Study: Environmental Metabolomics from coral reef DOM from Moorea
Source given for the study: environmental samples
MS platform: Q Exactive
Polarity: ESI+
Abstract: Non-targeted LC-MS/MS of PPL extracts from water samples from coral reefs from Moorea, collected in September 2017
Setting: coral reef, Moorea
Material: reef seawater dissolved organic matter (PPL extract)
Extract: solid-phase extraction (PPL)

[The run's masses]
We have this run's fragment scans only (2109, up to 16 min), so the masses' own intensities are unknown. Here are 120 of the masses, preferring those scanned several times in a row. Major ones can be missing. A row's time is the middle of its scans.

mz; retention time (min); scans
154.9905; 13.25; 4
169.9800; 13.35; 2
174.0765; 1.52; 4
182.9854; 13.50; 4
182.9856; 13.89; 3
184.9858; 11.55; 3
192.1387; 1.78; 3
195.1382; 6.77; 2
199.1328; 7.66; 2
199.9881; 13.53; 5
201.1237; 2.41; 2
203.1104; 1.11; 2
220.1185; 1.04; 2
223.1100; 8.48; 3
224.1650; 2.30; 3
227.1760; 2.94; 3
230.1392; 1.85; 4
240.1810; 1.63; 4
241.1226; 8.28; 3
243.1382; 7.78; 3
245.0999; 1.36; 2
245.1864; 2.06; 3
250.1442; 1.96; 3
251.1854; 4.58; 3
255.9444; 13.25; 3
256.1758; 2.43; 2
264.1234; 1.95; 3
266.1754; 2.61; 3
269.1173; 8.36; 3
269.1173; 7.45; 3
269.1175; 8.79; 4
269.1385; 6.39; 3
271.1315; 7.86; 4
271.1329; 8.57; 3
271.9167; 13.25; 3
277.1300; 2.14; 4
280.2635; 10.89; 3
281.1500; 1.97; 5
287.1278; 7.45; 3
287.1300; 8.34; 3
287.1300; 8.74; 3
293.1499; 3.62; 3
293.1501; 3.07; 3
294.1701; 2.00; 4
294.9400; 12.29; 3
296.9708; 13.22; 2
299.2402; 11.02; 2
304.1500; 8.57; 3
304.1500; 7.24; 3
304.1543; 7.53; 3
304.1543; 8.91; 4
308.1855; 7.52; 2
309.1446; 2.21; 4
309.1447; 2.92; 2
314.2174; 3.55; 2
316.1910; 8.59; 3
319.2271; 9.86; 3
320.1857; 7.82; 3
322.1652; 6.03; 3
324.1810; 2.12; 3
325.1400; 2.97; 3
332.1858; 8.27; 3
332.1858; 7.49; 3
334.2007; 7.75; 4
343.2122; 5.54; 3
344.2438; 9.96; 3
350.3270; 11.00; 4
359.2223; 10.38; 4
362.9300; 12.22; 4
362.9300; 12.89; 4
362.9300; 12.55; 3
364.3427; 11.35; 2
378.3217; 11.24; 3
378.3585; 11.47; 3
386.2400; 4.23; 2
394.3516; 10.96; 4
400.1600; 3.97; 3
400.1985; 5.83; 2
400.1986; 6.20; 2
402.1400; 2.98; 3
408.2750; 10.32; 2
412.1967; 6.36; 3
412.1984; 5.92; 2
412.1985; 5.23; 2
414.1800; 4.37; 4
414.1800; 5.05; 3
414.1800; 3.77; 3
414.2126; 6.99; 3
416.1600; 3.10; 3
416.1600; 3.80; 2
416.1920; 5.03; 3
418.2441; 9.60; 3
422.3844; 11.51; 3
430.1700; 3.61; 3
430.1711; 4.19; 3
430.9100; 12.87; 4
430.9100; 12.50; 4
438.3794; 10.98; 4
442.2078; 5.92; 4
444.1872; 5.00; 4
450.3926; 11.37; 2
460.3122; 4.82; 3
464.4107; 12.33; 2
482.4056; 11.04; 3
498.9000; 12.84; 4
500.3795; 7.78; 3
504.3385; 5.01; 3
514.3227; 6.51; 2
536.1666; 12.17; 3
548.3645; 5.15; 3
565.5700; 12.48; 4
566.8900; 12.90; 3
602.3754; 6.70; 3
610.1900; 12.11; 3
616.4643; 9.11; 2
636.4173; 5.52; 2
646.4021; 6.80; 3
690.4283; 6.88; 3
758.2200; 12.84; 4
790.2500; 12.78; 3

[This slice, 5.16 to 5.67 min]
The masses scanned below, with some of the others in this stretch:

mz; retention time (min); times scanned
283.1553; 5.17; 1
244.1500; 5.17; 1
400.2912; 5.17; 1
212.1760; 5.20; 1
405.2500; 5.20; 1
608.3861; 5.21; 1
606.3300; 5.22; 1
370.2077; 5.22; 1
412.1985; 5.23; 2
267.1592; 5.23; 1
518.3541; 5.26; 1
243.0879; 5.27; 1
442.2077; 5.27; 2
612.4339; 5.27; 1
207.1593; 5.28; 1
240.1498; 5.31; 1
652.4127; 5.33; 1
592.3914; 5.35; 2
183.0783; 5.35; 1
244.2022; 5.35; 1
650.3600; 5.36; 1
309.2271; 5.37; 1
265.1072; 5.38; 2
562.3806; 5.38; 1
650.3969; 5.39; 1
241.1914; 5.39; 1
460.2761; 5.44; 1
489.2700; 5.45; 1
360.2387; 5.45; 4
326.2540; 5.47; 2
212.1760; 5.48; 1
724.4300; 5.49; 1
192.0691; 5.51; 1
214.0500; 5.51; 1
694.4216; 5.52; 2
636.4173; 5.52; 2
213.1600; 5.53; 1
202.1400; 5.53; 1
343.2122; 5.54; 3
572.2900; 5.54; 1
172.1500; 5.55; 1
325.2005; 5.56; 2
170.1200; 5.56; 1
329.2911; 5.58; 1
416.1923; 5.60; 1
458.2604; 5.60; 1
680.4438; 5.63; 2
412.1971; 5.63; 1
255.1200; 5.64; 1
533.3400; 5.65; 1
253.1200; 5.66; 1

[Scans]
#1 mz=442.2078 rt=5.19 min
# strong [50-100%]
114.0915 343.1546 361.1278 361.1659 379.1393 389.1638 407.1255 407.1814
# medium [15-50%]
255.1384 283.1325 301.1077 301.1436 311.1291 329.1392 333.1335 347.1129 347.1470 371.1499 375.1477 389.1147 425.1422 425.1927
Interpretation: Ion formula C21H32NO9+; adduct and structure open.
Annotated peaks:
379.1393: C19H23O8+
371.1499: C21H23O6+
361.1659: C20H25O6+
361.1278: C19H21O7+
347.1129: C18H19O7+
343.1546: C20H23O5+
333.1335: C18H21O6+
329.1392: C19H21O5+
311.1291: C19H19O4+
301.1436: C18H21O4+
283.1325: C18H19O3+

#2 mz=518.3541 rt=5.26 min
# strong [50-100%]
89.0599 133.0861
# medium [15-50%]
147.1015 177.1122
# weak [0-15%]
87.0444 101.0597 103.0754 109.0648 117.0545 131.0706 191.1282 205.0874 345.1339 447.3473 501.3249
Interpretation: Likely formula C23H48O11 ([M+NH4]+, ion C23H52NO11+). Class: Organooxygen compounds.
Annotated peaks:
191.1282: C9H19O4+
177.1122: C8H17O4+
147.1015: C7H15O3+
133.0861: C6H13O3+
103.0754: C5H11O2+
89.0599: C4H9O2+
87.0444: C4H7O2+

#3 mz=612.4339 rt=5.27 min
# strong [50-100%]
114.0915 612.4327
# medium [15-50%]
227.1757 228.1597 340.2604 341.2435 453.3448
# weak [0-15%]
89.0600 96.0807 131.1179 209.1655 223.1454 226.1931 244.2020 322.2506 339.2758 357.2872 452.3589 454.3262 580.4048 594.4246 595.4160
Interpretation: Likely formula C31H57N5O7 ([M+H]+, ion C31H58N5O7+).
Chance of each structure for C31H57N5O7 [M+H]+:
COC(=O)CCCCC(=O)NCCCCCC(=O)NCCCCCC(=O)NCCCCCC(=O)NCCCCCC(N)=O (in silico), p=0.10
something else, p=0.90
Annotated peaks:
612.4327: precursor
594.4246: C31H56N5O6+ (loss of H2O)
453.3448: C24H45N4O4+ (loss of C7H13NO3)
357.2872: C18H37N4O3+
341.2435: C18H33N2O4+
340.2604: C18H34N3O3+
339.2758: C18H35N4O2+
244.2020: C12H26N3O2+
228.1597: C12H22NO3+
227.1757: C12H23N2O2+
209.1655: C12H21N2O+
131.1179: C6H15N2O+
114.0915: C6H12NO+
96.0807: C6H10N+

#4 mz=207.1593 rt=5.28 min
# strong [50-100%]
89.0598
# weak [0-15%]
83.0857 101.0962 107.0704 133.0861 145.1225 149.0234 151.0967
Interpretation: C10H22O4, seen as [M+H]+; assigned to Triethylene glycol monobutyl ether, CCCCOCCOCCOCCO.
Chance of each structure for C10H22O4 [M+H]+:
Triethylene glycol monobutyl ether, CCCCOCCOCCOCCO, p=0.98
something else, p=0.02
Annotated peaks:
151.0967: C6H15O4+ (loss of C4H8)
133.0861: C6H13O3+ (loss of C4H10O)
101.0962: C6H13O+ (loss of C4H10O3)
89.0598: C4H9O2+ (loss of C6H14O2)
83.0857: C6H11+

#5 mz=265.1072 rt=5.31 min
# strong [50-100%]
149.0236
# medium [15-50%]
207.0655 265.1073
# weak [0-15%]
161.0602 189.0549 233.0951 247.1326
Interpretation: Ion formula C14H17O5+; adduct and structure open.
Annotated peaks:
265.1073: precursor
207.0655: C11H11O4+ (loss of C3H6O)
189.0549: C11H9O3+ (loss of C3H8O2)
161.0602: C10H9O2+ (loss of C4H8O3)
149.0236: C8H5O3+ (loss of C6H12O2)

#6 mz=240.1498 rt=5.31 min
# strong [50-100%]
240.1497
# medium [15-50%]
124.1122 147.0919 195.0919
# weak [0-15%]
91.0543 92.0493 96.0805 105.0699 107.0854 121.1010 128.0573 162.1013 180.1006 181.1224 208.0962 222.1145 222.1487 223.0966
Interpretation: Likely formula C15H17N3 ([M+H]+, ion C15H18N3+).
Chance of each structure for C15H17N3 [M+H]+:
1,1-dimethyl-2,3-diphenylguanidine, CN(C)C(=Nc1ccccc1)Nc1ccccc1, p=0.43
something else, p=0.57
Annotated peaks:
240.1497: precursor
195.0919: C13H11N2+ (loss of C2H7N)
147.0919: C9H11N2+ (loss of C6H7N)
124.1122: C8H14N+ (loss of C7H4N2)
121.1010: C9H13+ (loss of C6H5N3)
91.0543: C7H7+ (loss of C8H11N3)

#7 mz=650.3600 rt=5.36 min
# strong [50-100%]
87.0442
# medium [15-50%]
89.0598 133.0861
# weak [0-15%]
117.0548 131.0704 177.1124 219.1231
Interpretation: Likely formula C27H52O16 ([M+NH4]+, ion C27H56NO16+).
Annotated peaks:
177.1124: C8H17O4+
133.0861: C6H13O3+
131.0704: C6H11O3+
89.0598: C4H9O2+
87.0442: C4H7O2+

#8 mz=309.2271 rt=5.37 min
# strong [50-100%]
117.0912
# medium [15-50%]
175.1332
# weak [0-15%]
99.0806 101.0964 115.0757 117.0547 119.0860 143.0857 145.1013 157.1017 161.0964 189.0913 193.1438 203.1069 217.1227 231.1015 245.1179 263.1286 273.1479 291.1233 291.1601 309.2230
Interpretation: Likely formula C15H32O6 ([M+H]+, ion C15H33O6+).
Annotated peaks:
175.1332: C9H19O3+ (loss of C6H14O3)
117.0912: C6H13O2+ (loss of C9H20O4)
117.0547: C5H9O3+
115.0757: C6H11O2+
99.0806: C6H11O+

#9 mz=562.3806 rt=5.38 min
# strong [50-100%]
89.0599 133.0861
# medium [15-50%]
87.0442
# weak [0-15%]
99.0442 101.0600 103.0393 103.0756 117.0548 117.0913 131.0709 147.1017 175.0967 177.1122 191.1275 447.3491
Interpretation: Likely formula C25H52O12 ([M+NH4]+, ion C25H56NO12+). Class: Organooxygen compounds.
Chance of each structure for C25H52O12 [M+NH4]+:
CC(C)OCCOCCOCCOCCOCCOCCOCCOCCOCCOCCOCCO, p=0.06
CCOCCOCCOCCOCCOCCOCCOCCOCCOCCOCCOCCOC, p=0.05
CC(COCCOCCOCCOCCOCCO)OCC(C)OCC(C)OCCOCCOCCO (in silico), p=0.04
something else, p=0.85
Annotated peaks:
191.1275: C9H19O4+
177.1122: C8H17O4+
147.1017: C7H15O3+
133.0861: C6H13O3+
131.0709: C6H11O3+
117.0548: C5H9O3+
103.0756: C5H11O2+
101.0600: C5H9O2+
89.0599: C4H9O2+
87.0442: C4H7O2+

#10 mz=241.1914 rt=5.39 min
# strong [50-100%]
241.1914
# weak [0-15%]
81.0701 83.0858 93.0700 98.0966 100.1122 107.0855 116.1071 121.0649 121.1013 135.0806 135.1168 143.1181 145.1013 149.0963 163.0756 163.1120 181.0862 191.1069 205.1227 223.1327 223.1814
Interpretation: Ion formula C13H25N2O2+; adduct and structure open.
Annotated peaks:
241.1914: precursor
223.1814: C13H23N2O+ (loss of H2O)
163.1120: C11H15O+
149.0963: C10H13O+
145.1013: C11H13+
143.1181: C7H15N2O+ (loss of C6H10O)
135.1168: C10H15+ (loss of C3H10N2O2)
121.1013: C9H13+ (loss of C4H12N2O2)
121.0649: C8H9O+
116.1071: C6H14NO+ (loss of C7H11NO)
107.0855: C8H11+ (loss of C5H14N2O2)
100.1122: C6H14N+ (loss of C7H11NO2)
98.0966: C6H12N+ (loss of C7H13NO2)
93.0700: C7H9+ (loss of C6H16N2O2)
83.0858: C6H11+ (loss of C7H14N2O2)
81.0701: C6H9+ (loss of C7H16N2O2)

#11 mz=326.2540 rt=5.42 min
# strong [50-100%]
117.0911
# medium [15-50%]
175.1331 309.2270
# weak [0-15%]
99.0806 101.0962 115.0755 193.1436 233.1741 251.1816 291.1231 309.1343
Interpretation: Tentatively PPG (5), CC(O)COC(C)COC(C)COC(C)COC(C)CO or a related isomer (C15H32O6, [M+NH4]+).
Chance of each structure for C15H32O6 [M+NH4]+:
PPG (5), CC(O)COC(C)COC(C)COC(C)COC(C)CO, p=0.33
OCCCOCCCOCCCOCCCOCCCO, p=0.22
CC(O)COCC(C)OCC(C)OCC(C)OCC(C)O (in silico), p=0.06
CC(O)COC(C)COCC(C)OCC(C)OCC(C)O, p=0.04
CC(O)COCC(C)OC(C)COCC(C)OC(C)CO, p=0.03
something else, p=0.32
Annotated peaks:
309.2270: C15H33O6+ (loss of NH3)
233.1741: C12H25O4+
193.1436: C9H21O4+ (loss of C6H15NO2)
175.1331: C9H19O3+
117.0911: C6H13O2+
115.0755: C6H11O2+
99.0806: C6H11O+

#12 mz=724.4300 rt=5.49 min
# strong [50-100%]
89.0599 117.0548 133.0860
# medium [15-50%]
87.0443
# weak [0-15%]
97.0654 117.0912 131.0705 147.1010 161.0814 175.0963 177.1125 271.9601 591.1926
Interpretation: Likely formula C31H62O17 ([M+NH4]+, ion C31H66NO17+).
Chance of each structure for C31H62O17 [M+NH4]+:
COC(=O)COCCOCCOCCOCCOCCOCCOCCOCCOCCOCCOCCOCCOCCOCCO, p=0.44
O=C(O)CCOCCOCCOCCOCCOCCOCCOCCOCCOCCOCCOCCOCCOCCOCCO, p=0.09
something else, p=0.47
Annotated peaks:
177.1125: C8H17O4+
161.0814: C7H13O4+
133.0860: C6H13O3+
117.0548: C5H9O3+
89.0599: C4H9O2+
87.0443: C4H7O2+

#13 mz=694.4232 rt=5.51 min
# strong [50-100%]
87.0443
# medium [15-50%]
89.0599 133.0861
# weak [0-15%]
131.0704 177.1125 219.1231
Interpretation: Likely formula C30H60O16 ([M+NH4]+, ion C30H64NO16+).
Chance of each structure for C30H60O16 [M+NH4]+:
CC(=O)OCCOCCOCCOCCOCCOCCOCCOCCOCCOCCOCCOCCOCCOCCO (in silico), p=0.18
something else, p=0.82
Annotated peaks:
177.1125: C8H17O4+
133.0861: C6H13O3+
131.0704: C6H11O3+
89.0599: C4H9O2+
87.0443: C4H7O2+

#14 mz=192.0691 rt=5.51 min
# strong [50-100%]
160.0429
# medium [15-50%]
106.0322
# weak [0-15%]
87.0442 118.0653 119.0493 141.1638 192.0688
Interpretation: Likely formula C7H13NO3S ([M+H]+, ion C7H14NO3S+).
Annotated peaks:
192.0688: precursor
160.0429: C6H10NO2S+ (loss of CH4O)
106.0322: C3H8NOS+ (loss of C4H6O2)
87.0442: C4H7O2+ (loss of C3H7NOS)

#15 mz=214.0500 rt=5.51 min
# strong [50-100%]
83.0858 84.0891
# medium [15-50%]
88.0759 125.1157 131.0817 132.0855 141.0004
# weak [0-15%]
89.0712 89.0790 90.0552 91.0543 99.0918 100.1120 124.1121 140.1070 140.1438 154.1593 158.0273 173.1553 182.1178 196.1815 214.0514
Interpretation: No annotation.

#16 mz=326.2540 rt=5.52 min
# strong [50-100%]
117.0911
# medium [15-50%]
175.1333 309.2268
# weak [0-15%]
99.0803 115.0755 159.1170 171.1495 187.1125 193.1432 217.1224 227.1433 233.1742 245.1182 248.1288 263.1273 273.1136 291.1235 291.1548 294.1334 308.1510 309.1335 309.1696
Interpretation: Likely formula C15H32O6 ([M+NH4]+, ion C15H36NO6+).
Annotated peaks:
309.2268: C15H33O6+ (loss of NH3)
233.1742: C12H25O4+
193.1432: C9H21O4+ (loss of C6H15NO2)
175.1333: C9H19O3+
117.0911: C6H13O2+
115.0755: C6H11O2+
99.0803: C6H11O+

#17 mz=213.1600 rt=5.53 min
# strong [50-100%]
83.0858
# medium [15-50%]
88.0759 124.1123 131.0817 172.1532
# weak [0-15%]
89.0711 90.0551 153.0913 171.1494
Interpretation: Likely formula C11H20N2O2 ([M+H]+, ion C11H21N2O2+).
Annotated peaks:
171.1494: C9H19N2O+ (loss of C2H2O)
131.0817: C5H11N2O2+ (loss of C6H10)
124.1123: C8H14N+ (loss of C3H7NO2)
89.0711: C3H9N2O+ (loss of C8H12O)
88.0759: C4H10NO+ (loss of C7H11NO)
83.0858: C6H11+ (loss of C5H10N2O2)

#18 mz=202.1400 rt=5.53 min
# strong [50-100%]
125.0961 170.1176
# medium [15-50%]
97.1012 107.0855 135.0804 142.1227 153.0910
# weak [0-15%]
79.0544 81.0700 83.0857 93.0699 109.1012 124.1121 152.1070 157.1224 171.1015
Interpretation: Not annotated.

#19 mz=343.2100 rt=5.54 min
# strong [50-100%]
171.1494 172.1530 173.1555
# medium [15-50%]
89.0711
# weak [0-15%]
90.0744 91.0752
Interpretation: Small ions: 171.1494 C9H19N2O+, 89.0711 C3H9N2O+.

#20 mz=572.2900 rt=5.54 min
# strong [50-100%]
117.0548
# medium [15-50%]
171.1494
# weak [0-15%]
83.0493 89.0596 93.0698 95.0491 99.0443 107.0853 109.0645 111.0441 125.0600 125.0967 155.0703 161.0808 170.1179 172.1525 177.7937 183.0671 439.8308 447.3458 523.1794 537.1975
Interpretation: Best ion formula, uncertain: C22H47NNaO14+. Another ion of the same compound would help confirm this.
Annotated peaks:
170.1179: C9H16NO2+
161.0808: C7H13O4+
155.0703: C8H11O3+
117.0548: C5H9O3+
111.0441: C6H7O2+
109.0645: C7H9O+
99.0443: C5H7O2+
89.0596: C4H9O2+
83.0493: C5H7O+

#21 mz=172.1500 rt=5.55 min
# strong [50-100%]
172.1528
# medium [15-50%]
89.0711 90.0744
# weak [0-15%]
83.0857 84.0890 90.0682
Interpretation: No annotation.

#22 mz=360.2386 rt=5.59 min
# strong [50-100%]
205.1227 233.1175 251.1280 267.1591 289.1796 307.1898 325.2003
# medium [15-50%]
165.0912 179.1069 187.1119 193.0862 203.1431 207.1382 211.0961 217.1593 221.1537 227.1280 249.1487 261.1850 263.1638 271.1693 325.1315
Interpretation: Likely formula C18H30O6 ([M+NH4]+, ion C18H34NO6+).
Annotated peaks:
289.1796: C18H25O3+
271.1693: C18H23O2+
267.1591: C15H23O4+
263.1638: C16H23O3+
261.1850: C17H25O2+
249.1487: C15H21O3+
227.1280: C12H19O4+ (loss of C6H15NO2)
217.1593: C15H21O+
193.0862: C11H13O3+
187.1119: C13H15O+
179.1069: C11H15O2+
165.0912: C10H13O2+

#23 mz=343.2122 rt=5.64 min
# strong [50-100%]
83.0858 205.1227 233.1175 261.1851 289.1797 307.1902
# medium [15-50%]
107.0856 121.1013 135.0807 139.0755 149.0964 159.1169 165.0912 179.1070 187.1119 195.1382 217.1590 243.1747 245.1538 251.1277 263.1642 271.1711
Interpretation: Likely formula C18H30O6 ([M+H]+, ion C18H31O6+).
Annotated peaks:
307.1902: C18H27O4+ (loss of 2 H2O)
289.1797: C18H25O3+ (loss of 3 H2O)
263.1642: C16H23O3+
261.1851: C17H25O2+
245.1538: C16H21O2+
243.1747: C17H23O+
217.1590: C15H21O+
195.1382: C12H19O2+ (loss of C6H12O4)
187.1119: C13H15O+
179.1070: C11H15O2+ (loss of C7H16O4)
165.0912: C10H13O2+ (loss of C8H18O4)
159.1169: C12H15+
149.0964: C10H13O+ (loss of C8H18O5)
139.0755: C8H11O2+
135.0807: C9H11O+
121.1013: C9H13+
107.0856: C8H11+
83.0858: C6H11+

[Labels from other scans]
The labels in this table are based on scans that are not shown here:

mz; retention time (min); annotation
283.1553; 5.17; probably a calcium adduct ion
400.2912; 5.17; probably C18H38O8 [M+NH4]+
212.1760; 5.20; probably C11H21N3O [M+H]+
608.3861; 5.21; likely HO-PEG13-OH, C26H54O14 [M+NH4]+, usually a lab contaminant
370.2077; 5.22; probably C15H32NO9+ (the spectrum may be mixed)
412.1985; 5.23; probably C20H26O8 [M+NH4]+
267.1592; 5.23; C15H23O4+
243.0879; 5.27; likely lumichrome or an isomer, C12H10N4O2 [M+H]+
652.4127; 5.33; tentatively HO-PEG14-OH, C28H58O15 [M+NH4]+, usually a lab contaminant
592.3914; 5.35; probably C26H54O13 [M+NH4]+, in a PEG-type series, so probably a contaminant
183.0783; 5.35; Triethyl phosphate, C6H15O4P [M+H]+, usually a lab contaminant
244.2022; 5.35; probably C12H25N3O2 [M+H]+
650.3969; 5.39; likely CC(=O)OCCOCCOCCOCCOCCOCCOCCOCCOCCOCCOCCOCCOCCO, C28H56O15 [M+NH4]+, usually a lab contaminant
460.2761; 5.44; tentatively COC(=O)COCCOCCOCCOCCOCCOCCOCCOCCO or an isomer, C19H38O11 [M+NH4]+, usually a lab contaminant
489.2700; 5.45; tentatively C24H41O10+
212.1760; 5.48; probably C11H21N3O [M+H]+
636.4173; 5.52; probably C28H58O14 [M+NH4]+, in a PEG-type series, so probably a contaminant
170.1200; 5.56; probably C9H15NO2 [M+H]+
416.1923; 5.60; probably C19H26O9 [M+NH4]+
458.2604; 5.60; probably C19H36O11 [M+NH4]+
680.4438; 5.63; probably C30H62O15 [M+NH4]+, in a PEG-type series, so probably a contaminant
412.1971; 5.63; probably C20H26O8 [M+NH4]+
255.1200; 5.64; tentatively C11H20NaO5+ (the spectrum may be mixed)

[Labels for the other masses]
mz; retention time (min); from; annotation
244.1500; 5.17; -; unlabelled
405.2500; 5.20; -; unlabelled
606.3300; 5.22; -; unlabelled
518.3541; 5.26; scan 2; probably C23H48O11 [M+NH4]+, in a PEG-type series, so probably a contaminant
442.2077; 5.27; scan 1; C21H32NO9+
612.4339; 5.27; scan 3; probably C31H57N5O7 [M+H]+
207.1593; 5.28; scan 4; Triethylene glycol monobutyl ether, C10H22O4 [M+H]+, usually a lab contaminant
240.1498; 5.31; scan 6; probably C15H17N3 [M+H]+
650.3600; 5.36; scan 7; probably C27H52O16 [M+NH4]+
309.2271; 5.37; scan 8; probably C15H32O6 [M+H]+
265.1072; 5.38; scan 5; C14H17O5+
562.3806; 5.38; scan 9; probably C25H52O12 [M+NH4]+, in a PEG-type series, so probably a contaminant
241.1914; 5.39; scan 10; C13H25N2O2+
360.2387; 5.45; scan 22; probably C18H30O6 [M+NH4]+
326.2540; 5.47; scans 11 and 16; tentatively PPG (5) or an isomer, C15H32O6 [M+NH4]+, usually a lab contaminant
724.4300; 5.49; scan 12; probably C31H62O17 [M+NH4]+
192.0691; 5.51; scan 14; probably C7H13NO3S [M+H]+
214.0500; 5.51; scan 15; unlabelled
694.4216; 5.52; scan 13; probably C30H60O16 [M+NH4]+, in a PEG-type series, so probably a contaminant
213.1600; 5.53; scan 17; probably C11H20N2O2 [M+H]+
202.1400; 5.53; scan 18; unlabelled
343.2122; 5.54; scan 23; probably C18H30O6 [M+H]+
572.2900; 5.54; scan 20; tentatively C22H47NNaO14+
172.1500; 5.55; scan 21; unlabelled
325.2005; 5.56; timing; probably [M+H-H2O]+ of the molecule that gives 343.2122 (C18H30O6)
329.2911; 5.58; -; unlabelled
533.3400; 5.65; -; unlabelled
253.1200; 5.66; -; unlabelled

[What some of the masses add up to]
- At 5.54 min, 2 masses probably come from one molecule, C18H30O6: 343.2122 [M+H]+ and 325.2005 [M+H-H2O]+.